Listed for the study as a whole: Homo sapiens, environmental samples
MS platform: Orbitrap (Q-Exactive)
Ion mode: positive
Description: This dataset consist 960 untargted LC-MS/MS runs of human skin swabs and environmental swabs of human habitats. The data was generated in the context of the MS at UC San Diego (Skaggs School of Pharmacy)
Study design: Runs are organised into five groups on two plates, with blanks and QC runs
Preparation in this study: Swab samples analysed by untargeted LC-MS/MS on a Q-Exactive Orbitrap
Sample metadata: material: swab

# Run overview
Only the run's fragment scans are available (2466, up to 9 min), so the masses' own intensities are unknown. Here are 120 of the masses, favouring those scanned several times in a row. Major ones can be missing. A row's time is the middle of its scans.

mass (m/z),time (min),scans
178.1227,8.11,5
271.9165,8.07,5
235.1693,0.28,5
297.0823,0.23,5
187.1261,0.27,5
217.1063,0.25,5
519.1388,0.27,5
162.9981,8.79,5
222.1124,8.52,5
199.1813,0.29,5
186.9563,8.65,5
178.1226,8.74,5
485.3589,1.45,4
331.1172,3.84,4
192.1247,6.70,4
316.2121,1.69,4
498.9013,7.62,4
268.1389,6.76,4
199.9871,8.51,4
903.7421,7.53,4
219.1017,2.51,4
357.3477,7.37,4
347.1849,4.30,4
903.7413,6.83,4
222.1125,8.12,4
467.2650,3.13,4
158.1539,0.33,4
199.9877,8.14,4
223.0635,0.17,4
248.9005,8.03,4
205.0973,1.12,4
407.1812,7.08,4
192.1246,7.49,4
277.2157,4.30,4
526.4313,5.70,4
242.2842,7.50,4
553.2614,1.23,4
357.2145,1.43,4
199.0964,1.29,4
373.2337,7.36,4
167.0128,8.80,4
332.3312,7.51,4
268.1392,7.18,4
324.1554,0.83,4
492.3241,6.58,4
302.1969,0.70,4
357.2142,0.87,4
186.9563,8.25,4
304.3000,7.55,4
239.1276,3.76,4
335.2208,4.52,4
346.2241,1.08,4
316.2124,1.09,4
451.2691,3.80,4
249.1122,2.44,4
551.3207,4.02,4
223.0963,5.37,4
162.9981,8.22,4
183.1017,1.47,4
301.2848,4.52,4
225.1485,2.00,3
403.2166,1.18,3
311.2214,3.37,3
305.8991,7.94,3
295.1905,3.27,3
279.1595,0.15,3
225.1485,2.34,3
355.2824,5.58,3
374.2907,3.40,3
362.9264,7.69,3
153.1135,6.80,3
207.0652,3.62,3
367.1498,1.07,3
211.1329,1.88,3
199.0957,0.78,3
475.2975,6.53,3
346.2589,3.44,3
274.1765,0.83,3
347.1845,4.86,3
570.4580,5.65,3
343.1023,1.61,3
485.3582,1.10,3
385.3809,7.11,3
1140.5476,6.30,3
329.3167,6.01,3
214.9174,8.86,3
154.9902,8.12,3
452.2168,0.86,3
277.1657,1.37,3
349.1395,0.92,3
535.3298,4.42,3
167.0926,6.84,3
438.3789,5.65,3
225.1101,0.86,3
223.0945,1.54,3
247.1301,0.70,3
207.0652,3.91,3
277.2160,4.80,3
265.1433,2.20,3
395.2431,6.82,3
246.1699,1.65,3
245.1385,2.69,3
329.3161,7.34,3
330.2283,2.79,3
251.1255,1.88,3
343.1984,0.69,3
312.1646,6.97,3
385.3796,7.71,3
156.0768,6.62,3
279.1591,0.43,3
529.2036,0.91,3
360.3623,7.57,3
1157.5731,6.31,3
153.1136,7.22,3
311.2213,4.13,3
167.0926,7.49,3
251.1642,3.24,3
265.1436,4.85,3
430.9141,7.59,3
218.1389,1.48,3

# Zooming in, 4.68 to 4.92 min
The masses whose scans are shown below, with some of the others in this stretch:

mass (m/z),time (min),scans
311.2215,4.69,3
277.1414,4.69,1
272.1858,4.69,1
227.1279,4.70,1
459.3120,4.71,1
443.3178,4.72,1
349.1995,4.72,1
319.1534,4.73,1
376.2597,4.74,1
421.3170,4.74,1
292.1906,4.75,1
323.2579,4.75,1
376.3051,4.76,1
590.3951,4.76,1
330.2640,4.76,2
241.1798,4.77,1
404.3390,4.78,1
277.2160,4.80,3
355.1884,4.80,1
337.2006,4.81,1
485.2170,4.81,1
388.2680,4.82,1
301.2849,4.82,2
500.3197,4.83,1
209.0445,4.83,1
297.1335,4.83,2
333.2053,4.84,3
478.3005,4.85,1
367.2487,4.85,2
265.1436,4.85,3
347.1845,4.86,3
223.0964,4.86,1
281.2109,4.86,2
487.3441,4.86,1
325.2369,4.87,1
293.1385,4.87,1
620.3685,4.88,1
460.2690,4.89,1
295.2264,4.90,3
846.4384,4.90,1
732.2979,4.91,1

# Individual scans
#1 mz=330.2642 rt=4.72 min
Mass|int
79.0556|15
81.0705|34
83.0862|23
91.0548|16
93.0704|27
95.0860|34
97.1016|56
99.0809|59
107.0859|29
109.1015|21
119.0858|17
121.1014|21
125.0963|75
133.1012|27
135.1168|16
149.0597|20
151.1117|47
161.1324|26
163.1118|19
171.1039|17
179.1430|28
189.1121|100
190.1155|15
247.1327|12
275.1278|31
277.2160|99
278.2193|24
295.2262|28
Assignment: Ion C18H36NO4+, likely [M+NH4]+ of C18H32O4; structure open. Confidence 0.96. Likely class: Fatty Acyls.
Fragment ions: 295.2262 C18H31O3+ loss of H2O + NH3; 277.2160 C18H29O2+ loss of 2 H2O + NH3; 189.1121 C9H17O4+; 179.1430 C12H19O+; 163.1118 C11H15O+; 161.1324 C12H17+; 151.1117 C10H15O+; 149.0597 C9H9O2+; 135.1168 C10H15+; 119.0858 C9H11+; 109.1015 C8H13+; 107.0859 C8H11+; 99.0809 C6H11O+; 97.1016 C7H13+; 95.0860 C7H11+; 93.0704 C7H9+; 91.0548 C7H7+; 83.0862 C6H11+; 81.0705 C6H9+

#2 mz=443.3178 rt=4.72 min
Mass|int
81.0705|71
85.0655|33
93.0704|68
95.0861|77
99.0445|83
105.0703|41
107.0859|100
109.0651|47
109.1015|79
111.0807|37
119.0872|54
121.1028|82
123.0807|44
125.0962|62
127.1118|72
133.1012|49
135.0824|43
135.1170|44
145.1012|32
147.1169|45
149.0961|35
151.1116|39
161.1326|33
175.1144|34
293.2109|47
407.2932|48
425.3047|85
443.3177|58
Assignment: Ion C28H43O4+; neutral C28H42O4, RDBE 8; structure open.
Fragment ions: 443.3177 C28H43O4+ (precursor); 425.3047 C28H41O3+ loss of H2O; 407.2932 C28H39O2+ loss of 2 H2O; 293.2109 C18H29O3+; 161.1326 C12H17+; 151.1116 C10H15O+; 149.0961 C10H13O+; 147.1169 C11H15+; 145.1012 C11H13+; 135.1170 C10H15+; 127.1118 C8H15O+; 111.0807 C7H11O+; 109.1015 C8H13+; 109.0651 C7H9O+; 107.0859 C8H11+; 105.0703 C8H9+; 99.0445 C5H7O2+; 95.0861 C7H11+; 93.0704 C7H9+; 85.0655 C5H9O+; 81.0705 C6H9+

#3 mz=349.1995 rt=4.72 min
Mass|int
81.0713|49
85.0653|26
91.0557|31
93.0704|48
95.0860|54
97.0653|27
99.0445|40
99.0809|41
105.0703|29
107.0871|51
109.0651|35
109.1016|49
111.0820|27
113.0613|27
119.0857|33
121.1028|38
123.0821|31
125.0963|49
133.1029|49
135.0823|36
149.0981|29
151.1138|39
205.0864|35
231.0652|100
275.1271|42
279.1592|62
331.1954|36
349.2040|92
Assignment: Low-mass fragments fit 119.0857 C9H11+, 109.1016 C8H13+, 109.0651 C7H9O+, 105.0703 C8H9+, 99.0809 C6H11O+, 99.0445 C5H7O2+, 97.0653 C6H9O+, 95.0860 C7H11+, 93.0704 C7H9+, 85.0653 C5H9O+. Formula: undetermined. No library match.

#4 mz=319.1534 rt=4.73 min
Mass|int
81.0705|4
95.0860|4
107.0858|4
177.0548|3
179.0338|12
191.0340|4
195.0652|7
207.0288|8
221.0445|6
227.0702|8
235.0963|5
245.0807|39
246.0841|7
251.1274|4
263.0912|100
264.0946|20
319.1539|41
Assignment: Ion C18H23O5+, likely [M+H]+ of C18H22O5; structure open. Confidence 0.79.
Fragment ions: 319.1539 C18H23O5+ (precursor); 263.0912 C14H15O5+ loss of C4H8; 245.0807 C14H13O4+ loss of C4H10O; 235.0963 C13H15O4+ loss of C5H8O; 221.0445 C11H9O5+ loss of C7H14; 207.0288 C10H7O5+; 195.0652 C10H11O4+; 179.0338 C9H7O4+; 81.0705 C6H9+

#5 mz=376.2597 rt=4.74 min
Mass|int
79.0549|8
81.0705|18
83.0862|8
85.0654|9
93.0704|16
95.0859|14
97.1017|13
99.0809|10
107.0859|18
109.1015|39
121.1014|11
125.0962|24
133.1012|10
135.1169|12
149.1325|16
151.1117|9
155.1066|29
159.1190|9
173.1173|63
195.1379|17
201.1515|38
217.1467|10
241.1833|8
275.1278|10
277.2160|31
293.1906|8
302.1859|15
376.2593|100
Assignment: Ion C21H34N3O3+, likely [M+H]+ of C21H33N3O3; structure open. Confidence 0.82.
Fragment ions: 376.2593 C21H34N3O3+ (precursor); 302.1859 C17H24N3O2+ loss of C4H10O; 277.2160 C18H29O2+ loss of C3H5N3O; 241.1833 C17H23N+•; 217.1467 C14H19NO+•; 201.1515 C14H19N+•; 195.1379 C12H19O2+; 173.1173 C9H17O3+; 155.1066 C9H15O2+; 151.1117 C10H15O+; 149.1325 C11H17+; 135.1169 C10H15+; 109.1015 C8H13+; 107.0859 C8H11+; 99.0809 C6H11O+; 97.1017 C7H13+; 95.0859 C7H11+; 93.0704 C7H9+; 85.0654 C5H9O+; 83.0862 C6H11+; 81.0705 C6H9+; 79.0549 C6H7+
Candidates for C21H33N3O3 [M+H]+, with the chance of each: CC(C)(C)C(=O)Nc1cc(NC(=O)C(C)(C)C)cc(NC(=O)C(C)(C)C)c1, p=43%; CC(C)(C)C(=O)Nc1ccc(NC(=O)C(C)(C)C)c(NC(=O)C(C)(C)C)c1, p=3%; N-[3,5-bis(2-methylbutanoylamino)phenyl]-2-methylbutanamide, CCC(C)C(=O)Nc1cc(NC(=O)C(C)CC)cc(NC(=O)C(C)CC)c1, p=3%; none of these, p=51%

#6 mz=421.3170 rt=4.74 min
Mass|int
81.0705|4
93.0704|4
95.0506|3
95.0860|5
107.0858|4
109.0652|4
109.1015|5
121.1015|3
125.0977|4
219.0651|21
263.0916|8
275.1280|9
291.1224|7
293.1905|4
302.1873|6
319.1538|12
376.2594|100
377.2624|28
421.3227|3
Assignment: Mass differences fit C2H7N to 376.2594. Low-mass fragments fit 95.0860 C7H11+. Formula: undetermined. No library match.

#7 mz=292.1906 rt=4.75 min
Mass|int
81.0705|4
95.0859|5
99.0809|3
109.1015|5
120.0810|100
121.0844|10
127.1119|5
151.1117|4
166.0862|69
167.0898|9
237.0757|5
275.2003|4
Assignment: [M+H]+ of C17H25NO3. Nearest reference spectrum Phe-C8:0, CCCCCCCC(=O)NC(Cc1ccccc1)C(=O)O; the fit is partial, so an isomer is as likely.
Fragment ions: 166.0862 C9H12NO2+; 151.1117 C10H15O+; 127.1119 C8H15O+; 120.0810 C8H10N+; 109.1015 C8H13+; 95.0859 C7H11+; 81.0705 C6H9+

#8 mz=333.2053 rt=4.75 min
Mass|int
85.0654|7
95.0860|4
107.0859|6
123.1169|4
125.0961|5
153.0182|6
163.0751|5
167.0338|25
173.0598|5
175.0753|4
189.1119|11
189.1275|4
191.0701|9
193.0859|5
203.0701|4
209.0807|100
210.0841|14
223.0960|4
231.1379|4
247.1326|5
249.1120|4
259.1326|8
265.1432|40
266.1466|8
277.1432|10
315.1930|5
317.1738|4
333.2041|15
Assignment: Ion C20H29O4+, likely [M+H]+ of C20H28O4; structure open. Confidence 0.93.
Fragment ions: 333.2041 C20H29O4+ (precursor); 277.1432 C16H21O4+ loss of C4H8; 265.1432 C15H21O4+ loss of C5H8; 259.1326 C16H19O3+ loss of C4H10O; 247.1326 C15H19O3+ loss of C5H10O; 223.0960 C12H15O4+; 209.0807 C11H13O4+; 203.0701 C12H11O3+; 193.0859 C11H13O3+; 191.0701 C11H11O3+; 189.1275 C13H17O+; 189.1119 C9H17O4+; 175.0753 C11H11O2+; 173.0598 C11H9O2+; 167.0338 C8H7O4+; 163.0751 C10H11O2+; 153.0182 C7H5O4+; 107.0859 C8H11+; 85.0654 C5H9O+
Candidates for C20H28O4 [M+H]+, with the chance of each: Hulupone, CC(C)=CCC1(CC=C(C)C)C(=O)C(O)=C(C(=O)CC(C)C)C1=O, p=11%; CCC(C)C(=O)C1=C(O)C(=O)C(CC=C(C)C)(CC=C(C)C)C1=O, p=9%; none of these, p=80%

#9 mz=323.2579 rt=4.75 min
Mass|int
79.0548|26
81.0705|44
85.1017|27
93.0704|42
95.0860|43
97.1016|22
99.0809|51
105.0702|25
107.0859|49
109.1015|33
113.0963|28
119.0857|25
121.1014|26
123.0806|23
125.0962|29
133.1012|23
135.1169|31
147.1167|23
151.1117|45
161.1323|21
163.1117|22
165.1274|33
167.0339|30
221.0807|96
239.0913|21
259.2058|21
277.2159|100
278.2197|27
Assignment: Ion C20H35O3+, likely [M+H]+ of C20H34O3; structure open. Confidence 0.84.
Fragment ions: 277.2159 C18H29O2+ loss of C2H6O; 259.2058 C18H27O+; 165.1274 C11H17O+; 163.1117 C11H15O+; 161.1323 C12H17+; 151.1117 C10H15O+; 147.1167 C11H15+; 135.1169 C10H15+; 119.0857 C9H11+; 113.0963 C7H13O+; 109.1015 C8H13+; 107.0859 C8H11+; 105.0702 C8H9+; 99.0809 C6H11O+; 97.1016 C7H13+; 95.0860 C7H11+; 93.0704 C7H9+; 85.1017 C6H13+; 81.0705 C6H9+; 79.0548 C6H7+

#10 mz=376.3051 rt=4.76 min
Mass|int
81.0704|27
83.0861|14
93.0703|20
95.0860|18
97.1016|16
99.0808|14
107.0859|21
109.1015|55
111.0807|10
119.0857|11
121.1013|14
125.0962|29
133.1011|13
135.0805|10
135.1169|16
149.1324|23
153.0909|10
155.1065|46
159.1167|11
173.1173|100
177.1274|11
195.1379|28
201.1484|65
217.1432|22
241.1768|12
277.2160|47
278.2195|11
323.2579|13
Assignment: Ion C20H42NO5+, likely [M+NH4]+ of C20H38O5; structure open. Confidence 0.90.
Fragment ions: 323.2579 C20H35O3+ loss of 2 H2O + NH3; 277.2160 C18H29O2+; 217.1432 C11H21O4+; 201.1484 C11H21O3+; 195.1379 C12H19O2+; 177.1274 C12H17O+; 173.1173 C9H17O3+; 159.1167 C12H15+; 155.1065 C9H15O2+; 153.0909 C9H13O2+; 149.1324 C11H17+; 135.1169 C10H15+; 119.0857 C9H11+; 111.0807 C7H11O+; 109.1015 C8H13+; 107.0859 C8H11+; 99.0808 C6H11O+; 97.1016 C7H13+; 95.0860 C7H11+; 93.0703 C7H9+; 83.0861 C6H11+; 81.0704 C6H9+

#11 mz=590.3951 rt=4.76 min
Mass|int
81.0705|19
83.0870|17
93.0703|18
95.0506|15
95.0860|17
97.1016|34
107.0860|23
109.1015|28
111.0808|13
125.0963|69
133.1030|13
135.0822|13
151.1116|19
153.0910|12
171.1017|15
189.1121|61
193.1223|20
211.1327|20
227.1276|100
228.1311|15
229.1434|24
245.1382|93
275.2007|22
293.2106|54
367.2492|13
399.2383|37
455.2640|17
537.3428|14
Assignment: Low-mass fragments fit 171.1017 C9H15O3+, 111.0808 C7H11O+, 109.1015 C8H13+, 107.0860 C8H11+, 97.1016 C7H13+, 95.0860 C7H11+, 93.0703 C7H9+, 81.0705 C6H9+. Ranked ion formulas (unconfirmed): C36H52N3O4+, score 0.15. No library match.

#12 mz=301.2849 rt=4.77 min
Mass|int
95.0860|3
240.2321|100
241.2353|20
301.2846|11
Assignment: Likely lauramidopropyl dimethylamine oxide, CCCCCCCCCCCC(=O)NCCC[N+](C)(C)[O-] or a close isomer (C17H36N2O2, [M+H]+). Confidence 0.75. Likely class: Fatty Acyls.
Fragment ions: 301.2846 C17H37N2O2+ (precursor); 240.2321 C15H30NO+ loss of C2H7NO

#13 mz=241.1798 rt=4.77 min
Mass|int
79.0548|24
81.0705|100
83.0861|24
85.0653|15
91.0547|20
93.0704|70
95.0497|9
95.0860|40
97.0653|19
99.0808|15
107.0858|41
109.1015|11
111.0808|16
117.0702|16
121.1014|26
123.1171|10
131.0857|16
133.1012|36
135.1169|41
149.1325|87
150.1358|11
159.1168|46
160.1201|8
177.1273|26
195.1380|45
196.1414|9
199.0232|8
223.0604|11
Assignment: A weak lead: FA 12:2;O ethyl ester, C14H24O3, [M+H]+. Confidence 0.57.
Fragment ions: 195.1380 C12H19O2+ loss of C2H6O; 177.1273 C12H17O+; 159.1168 C12H15+; 149.1325 C11H17+ loss of C3H8O3; 135.1169 C10H15+; 131.0857 C10H11+; 123.1171 C9H15+; 117.0702 C9H9+; 111.0808 C7H11O+; 109.1015 C8H13+; 107.0858 C8H11+; 99.0808 C6H11O+; 97.0653 C6H9O+; 95.0860 C7H11+; 95.0497 C6H7O+; 93.0704 C7H9+; 91.0547 C7H7+; 85.0653 C5H9O+; 83.0861 C6H11+; 81.0705 C6H9+; 79.0548 C6H7+

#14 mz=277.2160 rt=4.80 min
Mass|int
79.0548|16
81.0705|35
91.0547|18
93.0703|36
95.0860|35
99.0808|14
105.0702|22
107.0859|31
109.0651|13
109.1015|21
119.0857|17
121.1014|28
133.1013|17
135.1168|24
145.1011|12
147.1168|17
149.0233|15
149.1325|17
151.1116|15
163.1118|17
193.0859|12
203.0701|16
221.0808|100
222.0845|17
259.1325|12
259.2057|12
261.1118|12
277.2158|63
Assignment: Elutes with scan 1, and together they fit one molecule, C18H32O4, as [M+NH4]+ there and [M+H-2H2O]+ here. So this ion is probably C18H29O2+.
Fragment ions: 277.2158 C18H29O2+ (precursor); 259.2057 C18H27O+ loss of H2O; 163.1118 C11H15O+; 151.1116 C10H15O+; 149.1325 C11H17+; 147.1168 C11H15+; 145.1011 C11H13+; 135.1168 C10H15+; 119.0857 C9H11+; 109.1015 C8H13+; 109.0651 C7H9O+; 107.0859 C8H11+; 105.0702 C8H9+; 99.0808 C6H11O+; 95.0860 C7H11+; 93.0703 C7H9+; 91.0547 C7H7+; 81.0705 C6H9+; 79.0548 C6H7+

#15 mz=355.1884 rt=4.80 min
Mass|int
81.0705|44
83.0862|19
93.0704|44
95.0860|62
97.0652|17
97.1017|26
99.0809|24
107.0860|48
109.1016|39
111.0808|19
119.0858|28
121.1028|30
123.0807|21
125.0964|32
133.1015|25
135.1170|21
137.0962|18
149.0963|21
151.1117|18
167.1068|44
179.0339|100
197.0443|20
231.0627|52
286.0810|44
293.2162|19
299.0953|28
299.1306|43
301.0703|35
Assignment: Appears at about the same time as scan 8, and together they fit one molecule, C20H28O4, as [M+H]+ there and [M+Na]+ here. Going by this scan only: Low-mass fragments fit 151.1117 C10H15O+, 149.0963 C10H13O+, 137.0962 C9H13O+, 135.1170 C10H15+, 119.0858 C9H11+, 111.0808 C7H11O+, 109.1016 C8H13+, 107.0860 C8H11+, 99.0809 C6H11O+, 97.1017 C7H13+, 97.0652 C6H9O+, 95.0860 C7H11+, 93.0704 C7H9+, 83.0862 C6H11+, 81.0705 C6H9+. Ranked ion formulas (unconfirmed): C15H32O7P+, score 0.20. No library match.

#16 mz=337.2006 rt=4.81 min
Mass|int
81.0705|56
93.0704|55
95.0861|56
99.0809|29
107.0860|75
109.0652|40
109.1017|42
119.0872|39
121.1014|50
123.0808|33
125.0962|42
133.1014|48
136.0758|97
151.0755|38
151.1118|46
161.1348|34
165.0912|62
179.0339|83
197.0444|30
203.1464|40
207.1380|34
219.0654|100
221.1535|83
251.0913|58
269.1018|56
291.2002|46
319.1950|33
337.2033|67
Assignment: Best ion formula, uncertain: C19H29O5+. Confidence 0.59.
Fragment ions: 337.2033 C19H29O5+ (precursor); 251.0913 C13H15O5+ loss of C6H14; 221.1535 C14H21O2+; 207.1380 C13H19O2+; 197.0444 C9H9O5+; 179.0339 C9H7O4+; 165.0912 C10H13O2+; 151.1118 C10H15O+; 151.0755 C9H11O2+; 109.1017 C8H13+; 109.0652 C7H9O+; 107.0860 C8H11+; 99.0809 C6H11O+; 95.0861 C7H11+; 93.0704 C7H9+; 81.0705 C6H9+

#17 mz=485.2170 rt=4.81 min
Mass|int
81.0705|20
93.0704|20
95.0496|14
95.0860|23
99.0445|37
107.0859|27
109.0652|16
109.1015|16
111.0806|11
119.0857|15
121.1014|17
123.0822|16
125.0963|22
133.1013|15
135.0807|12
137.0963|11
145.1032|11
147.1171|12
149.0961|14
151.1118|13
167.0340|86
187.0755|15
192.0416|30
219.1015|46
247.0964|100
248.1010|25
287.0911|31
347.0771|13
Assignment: Best ion formula, uncertain: C27H33O8+. Confidence 0.57.
Fragment ions: 347.0771 C17H15O8+; 287.0911 C16H15O5+; 247.0964 C14H15O4+; 219.1015 C13H15O3+; 192.0416 C10H8O4+•; 187.0755 C12H11O2+; 167.0340 C8H7O4+; 151.1118 C10H15O+; 149.0961 C10H13O+; 147.1171 C11H15+; 137.0963 C9H13O+; 119.0857 C9H11+; 111.0806 C7H11O+; 109.1015 C8H13+; 109.0652 C7H9O+; 107.0859 C8H11+; 99.0445 C5H7O2+; 95.0860 C7H11+; 95.0496 C6H7O+; 93.0704 C7H9+; 81.0705 C6H9+

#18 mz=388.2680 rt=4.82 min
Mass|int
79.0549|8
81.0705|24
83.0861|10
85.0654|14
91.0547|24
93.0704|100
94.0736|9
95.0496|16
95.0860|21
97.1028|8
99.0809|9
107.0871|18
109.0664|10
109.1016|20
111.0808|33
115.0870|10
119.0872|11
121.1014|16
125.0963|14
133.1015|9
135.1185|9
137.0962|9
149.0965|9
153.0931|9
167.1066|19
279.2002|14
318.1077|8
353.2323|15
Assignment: Best ion formula, uncertain: C18H39NNaO6+. Another ion of the same compound would help confirm this. Confidence 0.86.
Fragment ions: 167.1066 C10H15O2+; 149.0965 C10H13O+; 137.0962 C9H13O+; 111.0808 C7H11O+; 109.1016 C8H13+; 99.0809 C6H11O+; 95.0860 C7H11+; 95.0496 C6H7O+; 93.0704 C7H9+; 91.0547 C7H7+; 85.0654 C5H9O+; 83.0861 C6H11+; 81.0705 C6H9+; 79.0549 C6H7+

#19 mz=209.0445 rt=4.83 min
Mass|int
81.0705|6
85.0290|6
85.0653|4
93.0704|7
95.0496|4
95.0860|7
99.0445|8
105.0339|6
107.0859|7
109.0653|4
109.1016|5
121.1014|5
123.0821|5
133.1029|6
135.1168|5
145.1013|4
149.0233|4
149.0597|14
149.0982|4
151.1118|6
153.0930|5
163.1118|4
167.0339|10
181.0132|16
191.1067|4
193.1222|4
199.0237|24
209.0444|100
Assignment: Best ion formula, uncertain: C10H9O5+.

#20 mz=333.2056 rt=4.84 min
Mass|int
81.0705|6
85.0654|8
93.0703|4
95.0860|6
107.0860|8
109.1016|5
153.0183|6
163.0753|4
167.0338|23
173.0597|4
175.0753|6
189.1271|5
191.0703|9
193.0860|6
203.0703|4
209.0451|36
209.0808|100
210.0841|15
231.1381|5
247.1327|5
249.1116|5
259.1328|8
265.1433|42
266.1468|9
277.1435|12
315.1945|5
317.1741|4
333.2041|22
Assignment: Ion C20H29O4+, likely [M+H]+ of C20H28O4; structure open. Confidence 0.92.
Fragment ions: 333.2041 C20H29O4+ (precursor); 317.1741 C19H25O4+ loss of CH4; 315.1945 C20H27O3+ loss of H2O; 277.1435 C16H21O4+ loss of C4H8; 265.1433 C15H21O4+ loss of C5H8; 259.1328 C16H19O3+ loss of C4H10O; 249.1116 C14H17O4+ loss of C6H12; 247.1327 C15H19O3+ loss of C5H10O; 231.1381 C15H19O2+; 209.0808 C11H13O4+; 203.0703 C12H11O3+; 193.0860 C11H13O3+; 191.0703 C11H11O3+; 189.1271 C13H17O+; 175.0753 C11H11O2+; 173.0597 C11H9O2+; 167.0338 C8H7O4+; 163.0753 C10H11O2+; 153.0183 C7H5O4+; 109.1016 C8H13+; 107.0860 C8H11+; 95.0860 C7H11+; 93.0703 C7H9+; 85.0654 C5H9O+; 81.0705 C6H9+
Candidates for C20H28O4 [M+H]+, with the chance of each: Hulupone, CC(C)=CCC1(CC=C(C)C)C(=O)C(O)=C(C(=O)CC(C)C)C1=O, p=11%; CCC(C)C(=O)C1=C(O)C(=O)C(CC=C(C)C)(CC=C(C)C)C1=O, p=9%; none of these, p=80%

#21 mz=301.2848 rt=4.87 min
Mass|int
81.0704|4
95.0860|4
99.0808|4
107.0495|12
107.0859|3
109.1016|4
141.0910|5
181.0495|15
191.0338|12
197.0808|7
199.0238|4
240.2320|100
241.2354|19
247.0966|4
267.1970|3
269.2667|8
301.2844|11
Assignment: Ion C17H37N2O2+, likely [M+H]+ of C17H36N2O2; structure open. Confidence 0.84.
Fragment ions: 301.2844 C17H37N2O2+ (precursor); 240.2320 C15H30NO+ loss of C2H7NO; 141.0910 C8H13O2+; 107.0495 C7H7O+; 99.0808 C6H11O+; 95.0860 C7H11+

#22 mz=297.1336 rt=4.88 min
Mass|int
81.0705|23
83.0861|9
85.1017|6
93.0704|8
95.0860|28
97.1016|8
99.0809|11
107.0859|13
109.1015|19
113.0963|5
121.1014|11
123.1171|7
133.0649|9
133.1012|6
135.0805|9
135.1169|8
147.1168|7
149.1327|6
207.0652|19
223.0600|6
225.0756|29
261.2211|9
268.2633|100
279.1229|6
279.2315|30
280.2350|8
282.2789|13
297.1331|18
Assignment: Ion C15H21O6+, likely [M+H]+ of C15H20O6; structure open. A better scan would help confirm this. Confidence 0.89.
Fragment ions: 297.1331 C15H21O6+ (precursor); 279.1229 C15H19O5+ loss of H2O; 225.0756 C11H13O5+ loss of C4H8O; 223.0600 C11H11O5+ loss of C4H10O; 207.0652 C11H11O4+ loss of C4H10O2; 149.1327 C11H17+; 147.1168 C11H15+; 135.1169 C10H15+; 133.0649 C9H9O+; 123.1171 C9H15+; 113.0963 C7H13O+; 109.1015 C8H13+; 107.0859 C8H11+; 99.0809 C6H11O+; 97.1016 C7H13+; 95.0860 C7H11+; 93.0704 C7H9+; 85.1017 C6H13+; 83.0861 C6H11+; 81.0705 C6H9+
Candidates for C15H20O6 [M+H]+, with the chance of each: CC1OC(OC2CCOc3ccccc32)C(O)C(O)C1O, p=25%; CC1OC(OCC=Cc2ccc(O)cc2)C(O)C(O)C1O, p=13%; none of these, p=62%

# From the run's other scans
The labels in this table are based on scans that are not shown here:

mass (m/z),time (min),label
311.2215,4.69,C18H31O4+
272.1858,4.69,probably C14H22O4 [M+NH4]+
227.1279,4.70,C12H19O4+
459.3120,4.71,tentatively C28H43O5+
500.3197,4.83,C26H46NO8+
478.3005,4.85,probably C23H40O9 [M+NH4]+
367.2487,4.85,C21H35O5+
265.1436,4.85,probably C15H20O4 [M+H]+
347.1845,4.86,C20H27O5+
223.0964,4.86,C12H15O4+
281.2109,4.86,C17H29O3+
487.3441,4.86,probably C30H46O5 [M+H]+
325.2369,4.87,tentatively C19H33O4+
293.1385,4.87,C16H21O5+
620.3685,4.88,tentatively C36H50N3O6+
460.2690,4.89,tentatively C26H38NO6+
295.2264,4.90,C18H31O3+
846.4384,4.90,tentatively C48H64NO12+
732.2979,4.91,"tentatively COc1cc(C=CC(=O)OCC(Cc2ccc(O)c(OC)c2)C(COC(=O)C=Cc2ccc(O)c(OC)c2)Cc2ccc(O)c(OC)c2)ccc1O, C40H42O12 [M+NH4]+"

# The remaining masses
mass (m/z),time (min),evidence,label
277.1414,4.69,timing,probably [M+Na]+ of the molecule that gives 272.1858 (C14H22O4)
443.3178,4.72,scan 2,C28H43O4+
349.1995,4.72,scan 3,unassigned
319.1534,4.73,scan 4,probably C18H22O5 [M+H]+
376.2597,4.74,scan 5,probably C21H33N3O3 [M+H]+
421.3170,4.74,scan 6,unassigned
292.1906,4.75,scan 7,"tentatively Phe-C8:0 or an isomer, C17H25NO3 [M+H]+"
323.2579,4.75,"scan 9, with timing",probably [M+H-2H2O]+ of the molecule that gives 376.3051 (C20H38O5)
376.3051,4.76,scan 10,probably C20H38O5 [M+NH4]+
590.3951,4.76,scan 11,unassigned
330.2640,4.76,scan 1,probably C18H32O4 [M+NH4]+
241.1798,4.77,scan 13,"tentatively FA 12:2;O ethyl ester, C14H24O3 [M+H]+"
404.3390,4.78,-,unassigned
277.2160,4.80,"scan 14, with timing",probably [M+H-2H2O]+ of the molecule that gives 330.2640 (C18H32O4)
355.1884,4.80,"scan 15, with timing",probably [M+Na]+ of the molecule that gives 333.2053 (C20H28O4)
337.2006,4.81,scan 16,tentatively C19H29O5+
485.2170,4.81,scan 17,tentatively C27H33O8+
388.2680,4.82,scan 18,tentatively C18H39NNaO6+
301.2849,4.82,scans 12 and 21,"likely lauramidopropyl dimethylamine oxide or an isomer, C17H36N2O2 [M+H]+, usually a lab contaminant"
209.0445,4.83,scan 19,tentatively C10H9O5+
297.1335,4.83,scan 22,probably C15H20O6 [M+H]+
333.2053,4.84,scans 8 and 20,probably C20H28O4 [M+H]+

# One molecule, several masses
- At 4.69 min, 2 masses probably come from one molecule, C14H22O4: 272.1858 [M+NH4]+ and 277.1414 [M+Na]+.
- At 4.76 min, 2 masses probably come from one molecule, C20H38O5: 376.3051 [M+NH4]+ and 323.2579 [M+H-2H2O]+.
- At 4.76 min, 2 masses probably come from one molecule, C18H32O4: 330.2640 [M+NH4]+ and 277.2160 [M+H-2H2O]+.
- At 4.84 min, 2 masses probably come from one molecule, C20H28O4: 333.2053 [M+H]+ and 355.1884 [M+Na]+.